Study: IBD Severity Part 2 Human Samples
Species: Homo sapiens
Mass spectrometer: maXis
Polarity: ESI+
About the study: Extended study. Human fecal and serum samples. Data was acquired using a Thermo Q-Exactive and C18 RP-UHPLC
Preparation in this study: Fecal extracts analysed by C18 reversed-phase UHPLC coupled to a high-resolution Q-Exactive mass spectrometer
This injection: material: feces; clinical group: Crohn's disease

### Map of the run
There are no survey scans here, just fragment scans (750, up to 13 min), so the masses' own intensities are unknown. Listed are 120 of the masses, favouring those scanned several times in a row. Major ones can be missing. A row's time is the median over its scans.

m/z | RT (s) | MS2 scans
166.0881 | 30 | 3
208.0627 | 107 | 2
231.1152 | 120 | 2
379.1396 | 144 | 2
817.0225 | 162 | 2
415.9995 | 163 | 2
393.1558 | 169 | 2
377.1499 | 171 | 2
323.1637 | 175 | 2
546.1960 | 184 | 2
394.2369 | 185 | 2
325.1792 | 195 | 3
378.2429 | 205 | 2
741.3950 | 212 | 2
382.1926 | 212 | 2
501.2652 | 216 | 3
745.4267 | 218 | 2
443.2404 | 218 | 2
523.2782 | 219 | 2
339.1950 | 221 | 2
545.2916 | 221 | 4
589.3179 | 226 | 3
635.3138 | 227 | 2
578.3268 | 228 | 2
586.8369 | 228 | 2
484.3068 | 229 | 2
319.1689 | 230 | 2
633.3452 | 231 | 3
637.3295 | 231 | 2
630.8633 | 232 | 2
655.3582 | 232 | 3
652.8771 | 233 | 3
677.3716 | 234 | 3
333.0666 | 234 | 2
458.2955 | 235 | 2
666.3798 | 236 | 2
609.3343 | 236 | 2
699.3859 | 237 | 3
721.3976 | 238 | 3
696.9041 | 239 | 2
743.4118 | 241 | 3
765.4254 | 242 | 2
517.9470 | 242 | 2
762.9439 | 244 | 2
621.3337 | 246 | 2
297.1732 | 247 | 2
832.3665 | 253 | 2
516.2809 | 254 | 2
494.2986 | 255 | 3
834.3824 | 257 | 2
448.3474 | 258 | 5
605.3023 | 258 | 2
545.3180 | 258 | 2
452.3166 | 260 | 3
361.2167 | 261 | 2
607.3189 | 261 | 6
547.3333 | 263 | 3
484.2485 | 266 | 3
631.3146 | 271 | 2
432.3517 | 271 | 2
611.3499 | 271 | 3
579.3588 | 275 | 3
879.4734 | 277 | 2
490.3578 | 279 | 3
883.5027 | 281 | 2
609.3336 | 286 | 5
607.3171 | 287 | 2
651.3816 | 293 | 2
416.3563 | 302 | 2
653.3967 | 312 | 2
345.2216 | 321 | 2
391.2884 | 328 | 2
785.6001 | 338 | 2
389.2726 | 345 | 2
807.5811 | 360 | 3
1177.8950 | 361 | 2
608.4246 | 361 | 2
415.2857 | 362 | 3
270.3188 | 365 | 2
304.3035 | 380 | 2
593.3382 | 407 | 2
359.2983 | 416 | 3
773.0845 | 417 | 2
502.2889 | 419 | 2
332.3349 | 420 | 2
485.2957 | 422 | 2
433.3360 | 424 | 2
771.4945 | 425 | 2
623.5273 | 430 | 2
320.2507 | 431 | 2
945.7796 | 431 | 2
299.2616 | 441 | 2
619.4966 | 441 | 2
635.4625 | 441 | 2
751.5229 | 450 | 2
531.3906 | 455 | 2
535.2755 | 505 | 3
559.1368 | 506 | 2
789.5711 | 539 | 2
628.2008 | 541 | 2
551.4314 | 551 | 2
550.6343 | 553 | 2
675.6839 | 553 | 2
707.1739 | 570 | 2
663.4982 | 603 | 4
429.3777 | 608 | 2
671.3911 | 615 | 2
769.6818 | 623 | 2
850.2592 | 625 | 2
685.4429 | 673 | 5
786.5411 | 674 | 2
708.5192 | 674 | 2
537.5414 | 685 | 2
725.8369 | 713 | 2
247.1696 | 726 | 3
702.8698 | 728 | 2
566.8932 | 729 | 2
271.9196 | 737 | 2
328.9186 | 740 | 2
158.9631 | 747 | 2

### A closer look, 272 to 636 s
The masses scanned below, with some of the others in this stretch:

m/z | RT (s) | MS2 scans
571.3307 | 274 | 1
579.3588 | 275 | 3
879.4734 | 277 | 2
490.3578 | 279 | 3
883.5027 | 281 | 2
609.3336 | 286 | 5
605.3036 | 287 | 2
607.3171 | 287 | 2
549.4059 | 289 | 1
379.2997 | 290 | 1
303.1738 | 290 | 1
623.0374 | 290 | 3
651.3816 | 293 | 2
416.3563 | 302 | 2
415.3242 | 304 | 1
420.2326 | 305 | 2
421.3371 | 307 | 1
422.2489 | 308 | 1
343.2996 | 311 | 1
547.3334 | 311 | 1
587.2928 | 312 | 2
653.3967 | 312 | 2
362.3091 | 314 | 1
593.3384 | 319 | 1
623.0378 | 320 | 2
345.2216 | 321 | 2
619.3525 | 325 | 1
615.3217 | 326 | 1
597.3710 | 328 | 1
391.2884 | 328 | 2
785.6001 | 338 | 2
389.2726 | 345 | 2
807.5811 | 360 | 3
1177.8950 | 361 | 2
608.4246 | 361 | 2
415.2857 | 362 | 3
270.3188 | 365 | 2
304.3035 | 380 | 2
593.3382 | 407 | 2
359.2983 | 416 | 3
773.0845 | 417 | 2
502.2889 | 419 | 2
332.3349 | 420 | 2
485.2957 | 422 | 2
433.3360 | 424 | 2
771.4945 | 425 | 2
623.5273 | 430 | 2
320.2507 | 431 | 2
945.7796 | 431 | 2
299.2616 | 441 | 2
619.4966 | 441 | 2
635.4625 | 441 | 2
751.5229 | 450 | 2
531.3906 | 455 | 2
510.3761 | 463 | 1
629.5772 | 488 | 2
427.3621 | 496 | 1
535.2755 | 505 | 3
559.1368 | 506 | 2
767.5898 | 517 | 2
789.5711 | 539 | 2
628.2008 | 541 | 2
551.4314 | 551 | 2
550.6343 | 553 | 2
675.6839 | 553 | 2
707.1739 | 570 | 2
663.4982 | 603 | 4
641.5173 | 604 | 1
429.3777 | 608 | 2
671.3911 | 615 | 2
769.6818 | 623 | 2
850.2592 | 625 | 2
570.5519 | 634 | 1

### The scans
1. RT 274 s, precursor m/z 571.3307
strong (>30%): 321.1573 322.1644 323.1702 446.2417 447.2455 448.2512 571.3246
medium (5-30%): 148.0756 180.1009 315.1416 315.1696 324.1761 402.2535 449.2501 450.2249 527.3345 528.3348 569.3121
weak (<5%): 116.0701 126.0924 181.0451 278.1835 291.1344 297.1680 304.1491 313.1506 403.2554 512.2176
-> Likely formula C32H44N4O4 ([M+Na]+, ion C32H44N4NaO4+). This ion alone may not settle the call. Confidence 0.79.
Annotated peaks:
  116.0701 C5H10NO2+
  126.0924 C7H12NO+
  148.0756 C9H10NO+
  180.1009 C10H14NO2+
  181.0451 C7H10NaO4+
  527.3345 C31H44N4NaO2+
  571.3246 precursor

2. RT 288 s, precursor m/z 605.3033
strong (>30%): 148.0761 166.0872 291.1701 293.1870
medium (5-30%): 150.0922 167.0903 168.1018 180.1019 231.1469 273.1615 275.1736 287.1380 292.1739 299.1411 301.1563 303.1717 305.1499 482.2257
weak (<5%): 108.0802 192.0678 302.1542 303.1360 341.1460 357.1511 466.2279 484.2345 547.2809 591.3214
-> Likely formula C33H40N4O7 ([M+H]+, ion C33H41N4O7+). Confidence 0.80.
Annotated peaks:
  148.0761 C9H10NO+
  150.0922 C9H12NO+
  166.0872 C9H12NO2+
  168.1018 C9H14NO2+
  180.1019 C10H14NO2+
  231.1469 C14H19N2O+
  275.1736 C16H23N2O2+
  287.1380 C16H19N2O3+
  299.1411 C22H19O+
  303.1360 C21H19O2+
  466.2279 C26H32N3O5+
  484.2345 C27H34NO7+

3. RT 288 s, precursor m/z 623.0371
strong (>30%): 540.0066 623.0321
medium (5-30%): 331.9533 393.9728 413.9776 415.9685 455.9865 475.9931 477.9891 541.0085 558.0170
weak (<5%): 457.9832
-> Likely inorganic or metal-containing ion. This scan alone may not settle the call. Confidence 0.78.

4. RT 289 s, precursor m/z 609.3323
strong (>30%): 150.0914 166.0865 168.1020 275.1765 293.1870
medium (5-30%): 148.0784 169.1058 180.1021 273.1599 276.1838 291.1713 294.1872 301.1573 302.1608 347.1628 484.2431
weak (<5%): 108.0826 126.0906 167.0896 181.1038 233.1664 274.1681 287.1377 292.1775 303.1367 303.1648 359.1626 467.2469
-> Likely formula C33H44N4O7 ([M+H]+, ion C33H45N4O7+). Confidence 0.85. Class: Tetrapyrroles and derivatives.
Candidates for C33H44N4O7 [M+H]+, with the chance of each:
  CCC1=C(C)C(Cc2[nH]c(Cc3[nH]c(CC4NC(=O)C(C)=C4CCO)c(C)c3CCC(=O)O)c(CCC(=O)O)c2C)NC1=O, p=0.10
  other, p=0.90
Annotated peaks:
  126.0906 C7H12NO+
  150.0914 C9H12NO+
  166.0865 C9H12NO2+
  168.1020 C9H14NO2+
  180.1021 C10H14NO2+
  294.1872 C13H28NO6+
  301.1573 C22H21O+
  347.1628 C23H23O3+

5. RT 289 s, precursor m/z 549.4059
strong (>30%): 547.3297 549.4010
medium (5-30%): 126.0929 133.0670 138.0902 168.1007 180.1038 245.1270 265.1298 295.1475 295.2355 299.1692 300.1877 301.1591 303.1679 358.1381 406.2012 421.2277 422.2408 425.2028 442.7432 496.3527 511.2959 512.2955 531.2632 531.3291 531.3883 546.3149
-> Ion formula probably C30H53N4O5+. This scan alone may not settle the call.

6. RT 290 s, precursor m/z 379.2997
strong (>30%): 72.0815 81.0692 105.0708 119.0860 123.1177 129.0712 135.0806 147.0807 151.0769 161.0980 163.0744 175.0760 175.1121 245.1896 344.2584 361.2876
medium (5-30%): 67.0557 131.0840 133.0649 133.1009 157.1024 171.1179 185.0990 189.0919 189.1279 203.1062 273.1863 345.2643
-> Ion formula probably C22H39N2O3+. Confidence 0.74.
Annotated peaks:
  67.0557 C5H7+
  72.0815 C4H10N+
  81.0692 C6H9+
  105.0708 C8H9+
  119.0860 C9H11+
  123.1177 C9H15+
  131.0840 C10H11+
  133.0649 C9H9O+
  133.1009 C10H13+
  135.0806 C9H11O+
  147.0807 C10H11O+
  163.0744 C10H11O2+
  171.1179 C13H15+
  175.0760 C11H11O2+
  175.1121 C12H15O+
  189.0919 C12H13O2+
  189.1279 C13H17O+
  203.1062 C13H15O2+
  245.1896 C17H25O+
  344.2584 C22H34NO2+

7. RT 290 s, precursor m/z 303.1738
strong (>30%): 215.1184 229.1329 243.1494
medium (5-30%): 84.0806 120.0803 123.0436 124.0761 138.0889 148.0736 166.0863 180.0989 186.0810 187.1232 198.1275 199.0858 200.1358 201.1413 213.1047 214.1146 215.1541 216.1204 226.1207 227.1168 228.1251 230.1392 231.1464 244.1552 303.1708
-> Tentatively CCC1=C(C)C(=O)NC1=Cc1[nH]c(C)c(CCC(=O)O)c1C or a related isomer (C17H22N2O3, [M+H]+). Confidence 0.51. Class: Tetrapyrroles and derivatives.
Candidates for C17H22N2O3 [M+H]+, with the chance of each:
  CCC1=C(C)C(=O)NC1=Cc1[nH]c(C)c(CCC(=O)O)c1C, p=0.20
  CCC1=C(CC)C(=Cc2[nH]cc(CCC(=O)O)c2C)NC1=O, p=0.04
  CCC1=C(C)C(=O)NC1=Cc1cc(C)c(CCCC(=O)O)[nH]1, p=0.03
  other, p=0.73
Annotated peaks:
  84.0806 C5H10N+
  120.0803 C8H10N+
  123.0436 C7H7O2+
  124.0761 C7H10NO+
  138.0889 C8H12NO+
  148.0736 C9H10NO+
  166.0863 C9H12NO2+
  180.0989 C10H14NO2+
  187.1232 C12H15N2+
  198.1275 C14H16N+
  199.0858 C12H11N2O+
  215.1184 C13H15N2O+
  215.1541 C14H19N2+
  226.1207 C15H16NO+
  227.1168 C14H15N2O+
  229.1329 C14H17N2O+
  231.1464 C14H19N2O+
  243.1494 C15H19N2O+
  303.1708 precursor

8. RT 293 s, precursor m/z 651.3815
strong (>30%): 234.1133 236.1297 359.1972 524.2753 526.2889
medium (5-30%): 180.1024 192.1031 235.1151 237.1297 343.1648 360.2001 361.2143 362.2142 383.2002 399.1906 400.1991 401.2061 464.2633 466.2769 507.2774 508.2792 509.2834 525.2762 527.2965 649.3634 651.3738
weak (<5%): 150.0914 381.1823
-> Ion formula probably C36H51N4O7+. Confidence 0.65.
Annotated peaks:
  150.0914 C9H12NO+
  180.1024 C10H14NO2+
  192.1031 C11H14NO2+
  237.1297 C10H21O6+
  362.2142 C17H32NO7+
  381.1823 C22H25N2O4+
  400.1991 C25H26N3O2+
  464.2633 C25H38NO7+
  466.2769 C25H40NO7+
  509.2834 C31H41O6+
  527.2965 C31H43O7+
  651.3738 precursor

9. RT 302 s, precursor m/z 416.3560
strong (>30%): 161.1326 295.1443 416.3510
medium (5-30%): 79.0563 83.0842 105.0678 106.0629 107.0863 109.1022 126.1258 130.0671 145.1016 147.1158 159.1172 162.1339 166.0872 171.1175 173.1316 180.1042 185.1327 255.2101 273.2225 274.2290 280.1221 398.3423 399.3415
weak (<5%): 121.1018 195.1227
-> Tentatively Tomatidine, CC1CCC2(NC1)OC1CC3C4CCC5CC(O)CCC5(C)C4CCC3(C)C1C2C (C27H45NO2, [M+H]+). Confidence 0.61. Class: Steroids and steroid derivatives.
Candidates for C27H45NO2 [M+H]+, with the chance of each:
  Tomatidine, CC1CCC2(NC1)OC1CC3C4CCC5CC(O)CCC5(C)C4CCC3(C)C1C2C, p=0.61
  CC1=C(CCC(C)CN)OC2CC3C4CCC5CC(O)CCC5(C)C4CCC3(C)C12, p=0.08
  other, p=0.31
Annotated peaks:
  83.0842 C6H11+
  105.0678 C8H9+
  106.0629 C7H8N+
  107.0863 C8H11+
  109.1022 C8H13+
  121.1018 C9H13+
  126.1258 C8H16N+
  145.1016 C11H13+
  147.1158 C11H15+
  159.1172 C12H15+
  161.1326 C12H17+
  166.0872 C9H12NO2+
  171.1175 C13H15+
  173.1316 C13H17+
  185.1327 C14H17+
  255.2101 C19H27+
  273.2225 C19H29O+
  398.3423 C27H44NO+
  416.3510 precursor

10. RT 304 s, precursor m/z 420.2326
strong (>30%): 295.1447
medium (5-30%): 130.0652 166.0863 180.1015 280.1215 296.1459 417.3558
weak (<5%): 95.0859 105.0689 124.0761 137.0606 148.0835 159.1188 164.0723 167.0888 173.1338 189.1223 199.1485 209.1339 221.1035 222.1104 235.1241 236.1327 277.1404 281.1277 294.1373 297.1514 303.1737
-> Ion formula probably C25H30N3O3+. Confidence 0.61.
Annotated peaks:
  130.0652 C9H8N+
  166.0863 C9H12NO2+
  180.1015 C10H14NO2+

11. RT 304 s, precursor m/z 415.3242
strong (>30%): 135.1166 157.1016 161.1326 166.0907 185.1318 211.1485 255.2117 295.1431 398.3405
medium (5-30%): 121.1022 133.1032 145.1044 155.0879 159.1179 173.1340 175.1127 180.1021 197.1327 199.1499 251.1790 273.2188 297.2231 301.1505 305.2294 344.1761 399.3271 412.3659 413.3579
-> Composition C27H43O3+; not identified further. This scan alone may not settle the call. Some main peaks are unassigned, so the spectrum may be mixed.

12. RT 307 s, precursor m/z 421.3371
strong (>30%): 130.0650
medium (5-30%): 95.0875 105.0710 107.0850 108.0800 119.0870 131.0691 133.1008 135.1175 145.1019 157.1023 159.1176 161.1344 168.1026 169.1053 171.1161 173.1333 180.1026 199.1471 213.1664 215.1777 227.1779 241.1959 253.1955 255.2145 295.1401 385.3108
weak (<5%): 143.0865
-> Composition C26H45O4+; not identified further. Some main peaks are unassigned, so the spectrum may be mixed.

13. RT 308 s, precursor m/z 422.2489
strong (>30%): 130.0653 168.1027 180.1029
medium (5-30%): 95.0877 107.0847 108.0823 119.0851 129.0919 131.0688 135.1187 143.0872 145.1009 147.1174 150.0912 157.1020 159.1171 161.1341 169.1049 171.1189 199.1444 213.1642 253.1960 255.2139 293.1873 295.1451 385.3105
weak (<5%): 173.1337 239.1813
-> Likely formula C25H31N3O3 ([M+H]+, ion C25H32N3O3+). This scan alone may not settle the call. Confidence 0.80.
Annotated peaks:
  107.0847 C8H11+
  119.0851 C9H11+
  129.0919 C7H13O2+
  130.0653 C9H8N+
  145.1009 C11H13+
  147.1174 C11H15+
  150.0912 C9H12NO+
  157.1020 C12H13+
  159.1171 C12H15+
  168.1027 C9H14NO2+
  180.1029 C10H14NO2+
  199.1444 C10H19N2O2+
  213.1642 C16H21+
  253.1960 C19H25+

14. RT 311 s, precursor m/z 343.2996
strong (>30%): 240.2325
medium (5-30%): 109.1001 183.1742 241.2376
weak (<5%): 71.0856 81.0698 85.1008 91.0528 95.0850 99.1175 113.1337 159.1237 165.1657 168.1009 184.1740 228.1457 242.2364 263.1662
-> Ion formula probably C19H39N2O3+. This scan alone may not settle the call. Confidence 0.82.
Annotated peaks:
  109.1001 C8H13+
  183.1742 C12H23O+
  240.2325 C15H30NO+

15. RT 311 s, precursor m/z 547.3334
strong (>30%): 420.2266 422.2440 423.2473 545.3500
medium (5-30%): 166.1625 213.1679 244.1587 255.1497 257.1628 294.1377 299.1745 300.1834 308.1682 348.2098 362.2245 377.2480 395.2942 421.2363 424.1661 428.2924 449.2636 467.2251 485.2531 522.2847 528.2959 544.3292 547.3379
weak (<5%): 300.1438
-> Likely formula C32H42N4O4 ([M+H]+, ion C32H43N4O4+). This scan alone may not settle the call. Confidence 0.70.
Annotated peaks:
  213.1679 C10H21N4O+
  255.1497 C16H19N2O+
  257.1628 C16H21N2O+
  362.2245 C23H28N3O+
  377.2480 C26H33O2+
  395.2942 C27H39O2+
  421.2363 C27H33O4+
  485.2531 C29H33N4O3+

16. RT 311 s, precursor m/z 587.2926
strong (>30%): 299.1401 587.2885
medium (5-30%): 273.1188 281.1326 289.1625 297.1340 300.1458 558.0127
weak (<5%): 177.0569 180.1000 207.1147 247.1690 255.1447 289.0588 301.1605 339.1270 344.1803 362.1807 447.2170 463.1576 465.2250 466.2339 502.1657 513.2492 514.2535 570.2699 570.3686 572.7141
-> Likely formula C33H38N4O6 ([M+H]+, ion C33H39N4O6+). This scan alone may not settle the call. Confidence 0.71.
Annotated peaks:
  281.1326 C22H17+
  513.2492 C30H33N4O4+
  587.2885 precursor

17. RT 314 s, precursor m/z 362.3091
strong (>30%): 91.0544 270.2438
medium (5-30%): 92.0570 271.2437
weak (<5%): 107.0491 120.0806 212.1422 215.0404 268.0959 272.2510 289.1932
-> Tentatively C[N+](C)(CCCCCCCCCCCCCC(=O)O)Cc1ccccc1 or a related isomer (C23H40NO2, [M]+). Confidence 0.59.
Annotated peaks:
  91.0544 C7H7+
  107.0491 C7H7O+
  120.0806 C8H10N+
  270.2438 C16H32NO2+
  271.2437 C20H31+

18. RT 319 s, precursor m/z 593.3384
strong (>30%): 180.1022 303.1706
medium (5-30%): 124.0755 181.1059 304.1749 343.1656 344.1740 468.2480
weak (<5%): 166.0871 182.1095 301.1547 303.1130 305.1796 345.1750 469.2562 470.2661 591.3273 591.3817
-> Ion formula probably C33H45N4O6+. This scan alone may not settle the call. Confidence 0.62.
Candidates for C33H44N4O6 [M+H]+, with the chance of each:
  Urobilinogen, CCC1=C(C)C(Cc2[nH]c(Cc3[nH]c(CC4NC(=O)C(C)=C4CC)c(C)c3CCC(=O)O)c(CCC(=O)O)c2C)NC1=O, p=0.25
  other, p=0.75
Annotated peaks:
  124.0755 C7H10NO+
  180.1022 C10H14NO2+
  344.1740 C22H22N3O+

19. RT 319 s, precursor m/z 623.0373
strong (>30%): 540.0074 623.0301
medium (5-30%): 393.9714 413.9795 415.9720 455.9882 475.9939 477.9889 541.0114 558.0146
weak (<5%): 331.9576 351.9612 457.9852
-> Likely inorganic or metal-containing ion. This scan alone may not settle the call. Confidence 0.77.

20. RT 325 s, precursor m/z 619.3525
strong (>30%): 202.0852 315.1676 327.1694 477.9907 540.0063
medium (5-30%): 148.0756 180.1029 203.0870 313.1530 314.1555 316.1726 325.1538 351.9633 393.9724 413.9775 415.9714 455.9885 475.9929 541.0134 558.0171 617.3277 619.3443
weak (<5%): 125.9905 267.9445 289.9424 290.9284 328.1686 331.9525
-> Tentatively Stercobilinogen, CCC1C(=O)NC(Cc2[nH]c(Cc3[nH]c(CC4NC(=O)C(C)C4CC)c(C)c3CCC(=O)O)c(CCC(=O)O)c2C)C1C (C33H48N4O6, [M+Na]+). Confidence 0.70.
Candidates for C33H48N4O6 [M+Na]+, with the chance of each:
  Stercobilinogen, CCC1C(=O)NC(Cc2[nH]c(Cc3[nH]c(CC4NC(=O)C(C)C4CC)c(C)c3CCC(=O)O)c(CCC(=O)O)c2C)C1C, p=0.70
  other, p=0.30
Annotated peaks:
  148.0756 C9H10NO+
  180.1029 C10H14NO2+
  619.3443 precursor

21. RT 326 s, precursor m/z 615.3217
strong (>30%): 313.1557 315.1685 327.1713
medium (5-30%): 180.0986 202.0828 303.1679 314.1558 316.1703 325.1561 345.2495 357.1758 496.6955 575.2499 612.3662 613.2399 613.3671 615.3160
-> Likely formula C33H44N4O6 ([M+Na]+, ion C33H44N4NaO6+). This scan alone may not settle the call. Confidence 0.72.
Candidates for C33H44N4O6 [M+Na]+, with the chance of each:
  Urobilinogen, CCC1=C(C)C(Cc2[nH]c(Cc3[nH]c(CC4NC(=O)C(C)=C4CC)c(C)c3CCC(=O)O)c(CCC(=O)O)c2C)NC1=O, p=0.38
  CCC1=C(C)C(Cc2[nH]c(Cc3[nH]c(CC4NC(=O)C(CC)=C4C)c(C)c3CCC(=O)O)c(CCC(=O)O)c2C)NC1=O, p=0.07
  other, p=0.55

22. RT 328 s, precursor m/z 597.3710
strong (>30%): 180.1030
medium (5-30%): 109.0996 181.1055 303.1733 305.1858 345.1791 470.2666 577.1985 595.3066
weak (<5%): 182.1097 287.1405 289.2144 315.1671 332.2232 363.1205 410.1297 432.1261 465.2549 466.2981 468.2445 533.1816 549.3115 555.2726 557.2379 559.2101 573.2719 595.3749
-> Comes out with scan 20, and the two masses fit one molecule, C33H48N4O6, as [M+Na]+ there and [M+H]+ here. Tentatively Stercobilinogen, CCC1C(=O)NC(Cc2[nH]c(Cc3[nH]c(CC4NC(=O)C(C)C4CC)c(C)c3CCC(=O)O)c(CCC(=O)O)c2C)C1C (C33H48N4O6, [M+H]+). Confidence 0.62. Class: Tetrapyrroles and derivatives. This scan alone may not settle the call.
Candidates for C33H48N4O6 [M+H]+, with the chance of each:
  Stercobilinogen, CCC1C(=O)NC(Cc2[nH]c(Cc3[nH]c(CC4NC(=O)C(C)C4CC)c(C)c3CCC(=O)O)c(CCC(=O)O)c2C)C1C, p=0.62
  other, p=0.38
Annotated peaks:
  109.0996 C8H13+
  180.1030 C10H14NO2+
  289.2144 C19H29O2+
  303.1733 C22H23O+
  465.2549 C31H33N2O2+

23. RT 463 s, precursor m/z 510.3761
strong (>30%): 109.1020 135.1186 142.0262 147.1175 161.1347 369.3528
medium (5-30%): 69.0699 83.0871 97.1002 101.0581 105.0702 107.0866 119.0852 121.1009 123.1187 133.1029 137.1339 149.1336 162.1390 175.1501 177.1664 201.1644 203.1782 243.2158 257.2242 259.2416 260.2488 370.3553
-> Tentatively CC(C)CCCC(C)C1CCC2C3CC=C4CC(OP(=O)(O)OCCN)CCC4(C)C3CCC12C (C29H52NO4P, [M+H]+). Confidence 0.55. Class: Steroids and steroid derivatives.
Candidates for C29H52NO4P [M+H]+, with the chance of each:
  CC(C)CCCC(C)C1CCC2C3CC=C4CC(OP(=O)(O)OCCN)CCC4(C)C3CCC12C, p=0.55
  CC(C)CCCC(C)C1CCC2C3CC=C4CC(NCCOP(=O)(O)O)CCC4(C)C3CCC12C (in silico), p=0.04
  other, p=0.41
Annotated peaks:
  69.0699 C5H9+
  97.1002 C7H13+
  105.0702 C8H9+
  107.0866 C8H11+
  109.1020 C8H13+
  119.0852 C9H11+
  121.1009 C9H13+
  147.1175 C11H15+
  149.1336 C11H17+
  201.1644 C15H21+
  203.1782 C15H23+
  257.2242 C19H29+
  259.2416 C19H31+
  369.3528 C27H45+

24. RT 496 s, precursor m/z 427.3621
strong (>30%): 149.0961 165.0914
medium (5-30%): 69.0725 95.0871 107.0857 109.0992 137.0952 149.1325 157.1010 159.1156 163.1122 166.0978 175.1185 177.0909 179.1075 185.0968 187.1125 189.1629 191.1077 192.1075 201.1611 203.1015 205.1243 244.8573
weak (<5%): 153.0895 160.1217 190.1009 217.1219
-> Ion formula probably C29H47O2+. This scan alone may not settle the call. Confidence 0.86.
Candidates for C29H46O2 [M+H]+, with the chance of each:
  CC(C)=CCCC(C)=CCCC(C)CCCC1(C)CCc2c(C)c(O)c(C)c(C)c2O1, p=0.39
  other, p=0.61
Annotated peaks:
  107.0857 C8H11+
  109.0992 C8H13+
  137.0952 C9H13O+
  149.0961 C10H13O+
  149.1325 C11H17+
  153.0895 C9H13O2+
  157.1010 C12H13+
  159.1156 C12H15+
  163.1122 C11H15O+
  165.0914 C10H13O2+
  177.0909 C11H13O2+
  179.1075 C11H15O2+
  185.0968 C13H13O+
  187.1125 C13H15O+
  189.1629 C14H21+
  191.1077 C12H15O2+
  201.1611 C15H21+
  217.1219 C14H17O2+

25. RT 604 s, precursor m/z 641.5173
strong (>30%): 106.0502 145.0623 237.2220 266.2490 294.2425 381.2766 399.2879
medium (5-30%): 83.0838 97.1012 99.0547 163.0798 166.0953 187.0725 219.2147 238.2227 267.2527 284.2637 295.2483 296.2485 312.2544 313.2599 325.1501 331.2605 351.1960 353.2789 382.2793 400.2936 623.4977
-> Tentatively CCCCCCCCCCCCC(=O)OC(CCCCCCCCC)CCCCCCCC(=O)NCC(=O)NC(CO)C(=O)O or a related isomer (C36H68N2O7, [M+H]+). Confidence 0.51. Class: Carboxylic acids and derivatives. This ion alone may not settle the call.
Annotated peaks:
  83.0838 C6H11+
  97.1012 C7H13+
  99.0547 C4H7N2O+
  106.0502 C3H8NO3+
  145.0623 C10H9O+
  237.2220 C16H29O+
  266.2490 C17H32NO+
  294.2425 C18H32NO2+
  353.2789 C20H37N2O3+
  381.2766 C21H37N2O4+
  399.2879 C21H39N2O5+
  623.4977 C36H67N2O6+

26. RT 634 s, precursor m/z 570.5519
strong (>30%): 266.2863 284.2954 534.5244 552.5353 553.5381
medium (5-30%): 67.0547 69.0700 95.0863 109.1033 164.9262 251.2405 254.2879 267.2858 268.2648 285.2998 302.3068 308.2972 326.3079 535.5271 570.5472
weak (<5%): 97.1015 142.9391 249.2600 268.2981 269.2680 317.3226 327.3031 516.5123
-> Tentatively the lipid Cer 35:0;O3 (C35H71NO4, [M+H]+). Confidence 0.51.
Annotated peaks:
  67.0547 C5H7+
  69.0700 C5H9+
  95.0863 C7H11+
  97.1015 C7H13+
  268.2648 C17H34NO+
  268.2981 C18H38N+
  284.2954 C18H38NO+
  302.3068 C18H40NO2+
  534.5244 C35H68NO2+
  552.5353 C35H70NO3+
  570.5472 precursor

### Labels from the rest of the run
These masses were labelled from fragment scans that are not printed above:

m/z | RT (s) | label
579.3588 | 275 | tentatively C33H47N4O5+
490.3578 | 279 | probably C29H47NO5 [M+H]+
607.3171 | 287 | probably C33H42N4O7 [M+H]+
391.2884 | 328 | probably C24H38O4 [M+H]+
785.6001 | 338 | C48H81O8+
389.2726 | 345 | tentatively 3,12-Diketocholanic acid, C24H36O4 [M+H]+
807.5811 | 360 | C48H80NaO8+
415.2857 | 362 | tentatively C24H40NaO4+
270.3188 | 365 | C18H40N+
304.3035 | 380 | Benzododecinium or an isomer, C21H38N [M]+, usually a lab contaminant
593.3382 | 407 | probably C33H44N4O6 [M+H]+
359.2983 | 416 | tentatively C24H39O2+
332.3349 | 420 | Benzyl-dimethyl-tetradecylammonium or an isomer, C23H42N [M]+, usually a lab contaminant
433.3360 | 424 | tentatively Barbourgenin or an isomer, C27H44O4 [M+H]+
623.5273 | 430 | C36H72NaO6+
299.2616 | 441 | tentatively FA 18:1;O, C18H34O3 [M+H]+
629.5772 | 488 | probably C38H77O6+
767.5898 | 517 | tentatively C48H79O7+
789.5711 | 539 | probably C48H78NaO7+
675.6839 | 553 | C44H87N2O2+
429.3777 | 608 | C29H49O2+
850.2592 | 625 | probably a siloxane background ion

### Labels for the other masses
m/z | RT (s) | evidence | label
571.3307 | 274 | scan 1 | probably C32H44N4O4 [M+Na]+
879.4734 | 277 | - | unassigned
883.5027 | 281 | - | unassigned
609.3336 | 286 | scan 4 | probably C33H44N4O7 [M+H]+
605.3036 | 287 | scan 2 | probably C33H40N4O7 [M+H]+
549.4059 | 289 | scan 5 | tentatively C30H53N4O5+
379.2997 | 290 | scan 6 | tentatively C22H39N2O3+
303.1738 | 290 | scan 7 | tentatively CCC1=C(C)C(=O)NC1=Cc1[nH]c(C)c(CCC(=O)O)c1C or an isomer, C17H22N2O3 [M+H]+
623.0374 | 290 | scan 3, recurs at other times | probably an inorganic or metal-containing ion (perhaps background, or a peak's tail)
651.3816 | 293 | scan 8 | tentatively C36H51N4O7+
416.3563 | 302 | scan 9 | tentatively Tomatidine, C27H45NO2 [M+H]+
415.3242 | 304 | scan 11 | probably C27H43O3+ (the spectrum may be mixed)
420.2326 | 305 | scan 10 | tentatively C25H30N3O3+
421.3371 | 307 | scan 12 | probably C26H45O4+ (the spectrum may be mixed)
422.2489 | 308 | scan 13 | probably C25H31N3O3 [M+H]+
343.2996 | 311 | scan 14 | tentatively C19H39N2O3+
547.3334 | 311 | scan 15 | probably C32H42N4O4 [M+H]+
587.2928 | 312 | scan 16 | probably C33H38N4O6 [M+H]+
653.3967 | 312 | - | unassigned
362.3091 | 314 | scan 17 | tentatively C[N+](C)(CCCCCCCCCCCCCC(=O)O)Cc1ccccc1 or an isomer, C23H40NO2 [M]+
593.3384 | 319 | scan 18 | tentatively C33H45N4O6+
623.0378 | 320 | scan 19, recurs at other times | probably an inorganic or metal-containing ion (perhaps background, or a peak's tail)
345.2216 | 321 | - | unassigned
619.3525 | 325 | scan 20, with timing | probably [M+Na]+ of the molecule that gives 597.3710 (tentatively Stercobilinogen)
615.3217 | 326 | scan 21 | probably C33H44N4O6 [M+Na]+
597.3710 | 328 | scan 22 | tentatively Stercobilinogen, C33H48N4O6 [M+H]+
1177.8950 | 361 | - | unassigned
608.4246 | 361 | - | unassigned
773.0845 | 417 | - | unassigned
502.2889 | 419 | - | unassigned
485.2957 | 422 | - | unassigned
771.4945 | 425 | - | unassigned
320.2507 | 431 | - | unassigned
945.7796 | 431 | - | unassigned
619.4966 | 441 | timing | probably [2M+Na]+ of the molecule that gives 299.2616 (tentatively FA 18:1;O)
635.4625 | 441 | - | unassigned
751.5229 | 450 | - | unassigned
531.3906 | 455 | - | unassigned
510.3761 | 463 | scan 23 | tentatively CC(C)CCCC(C)C1CCC2C3CC=C4CC(OP(=O)(O)OCCN)CCC4(C)C3CCC12C, C29H52NO4P [M+H]+
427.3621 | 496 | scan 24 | tentatively C29H47O2+
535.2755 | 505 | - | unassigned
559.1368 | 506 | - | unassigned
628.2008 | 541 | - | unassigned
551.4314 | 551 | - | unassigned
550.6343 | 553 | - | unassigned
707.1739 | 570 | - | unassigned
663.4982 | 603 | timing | probably [M+Na]+ of the molecule that gives 641.5173 (C36H68N2O7)
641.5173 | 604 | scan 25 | tentatively CCCCCCCCCCCCC(=O)OC(CCCCCCCCC)CCCCCCCC(=O)NCC(=O)NC(CO)C(=O)O or an isomer, C36H68N2O7 [M+H]+
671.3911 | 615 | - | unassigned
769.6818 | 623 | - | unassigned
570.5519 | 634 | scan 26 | tentatively Cer 35:0;O3, C35H71NO4 [M+H]+

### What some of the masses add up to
- At 328 s, 2 masses probably come from one molecule, tentatively Stercobilinogen (C33H48N4O6): 597.3710 [M+H]+ and 619.3525 [M+Na]+.
- At 441 s, 2 masses probably come from one molecule, tentatively FA 18:1;O (C18H34O3): 299.2616 [M+H]+ and 619.4966 [2M+Na]+.
- At 604 s, 2 masses probably come from one molecule, tentatively CCCCCCCCCCCCC(=O)OC(CCCCCCCCC)CCCCCCCC(=O)NCC(=O)NC(CO)C(=O)O or an isomer (C36H68N2O7): 641.5173 [M+H]+ and 663.4982 [M+Na]+.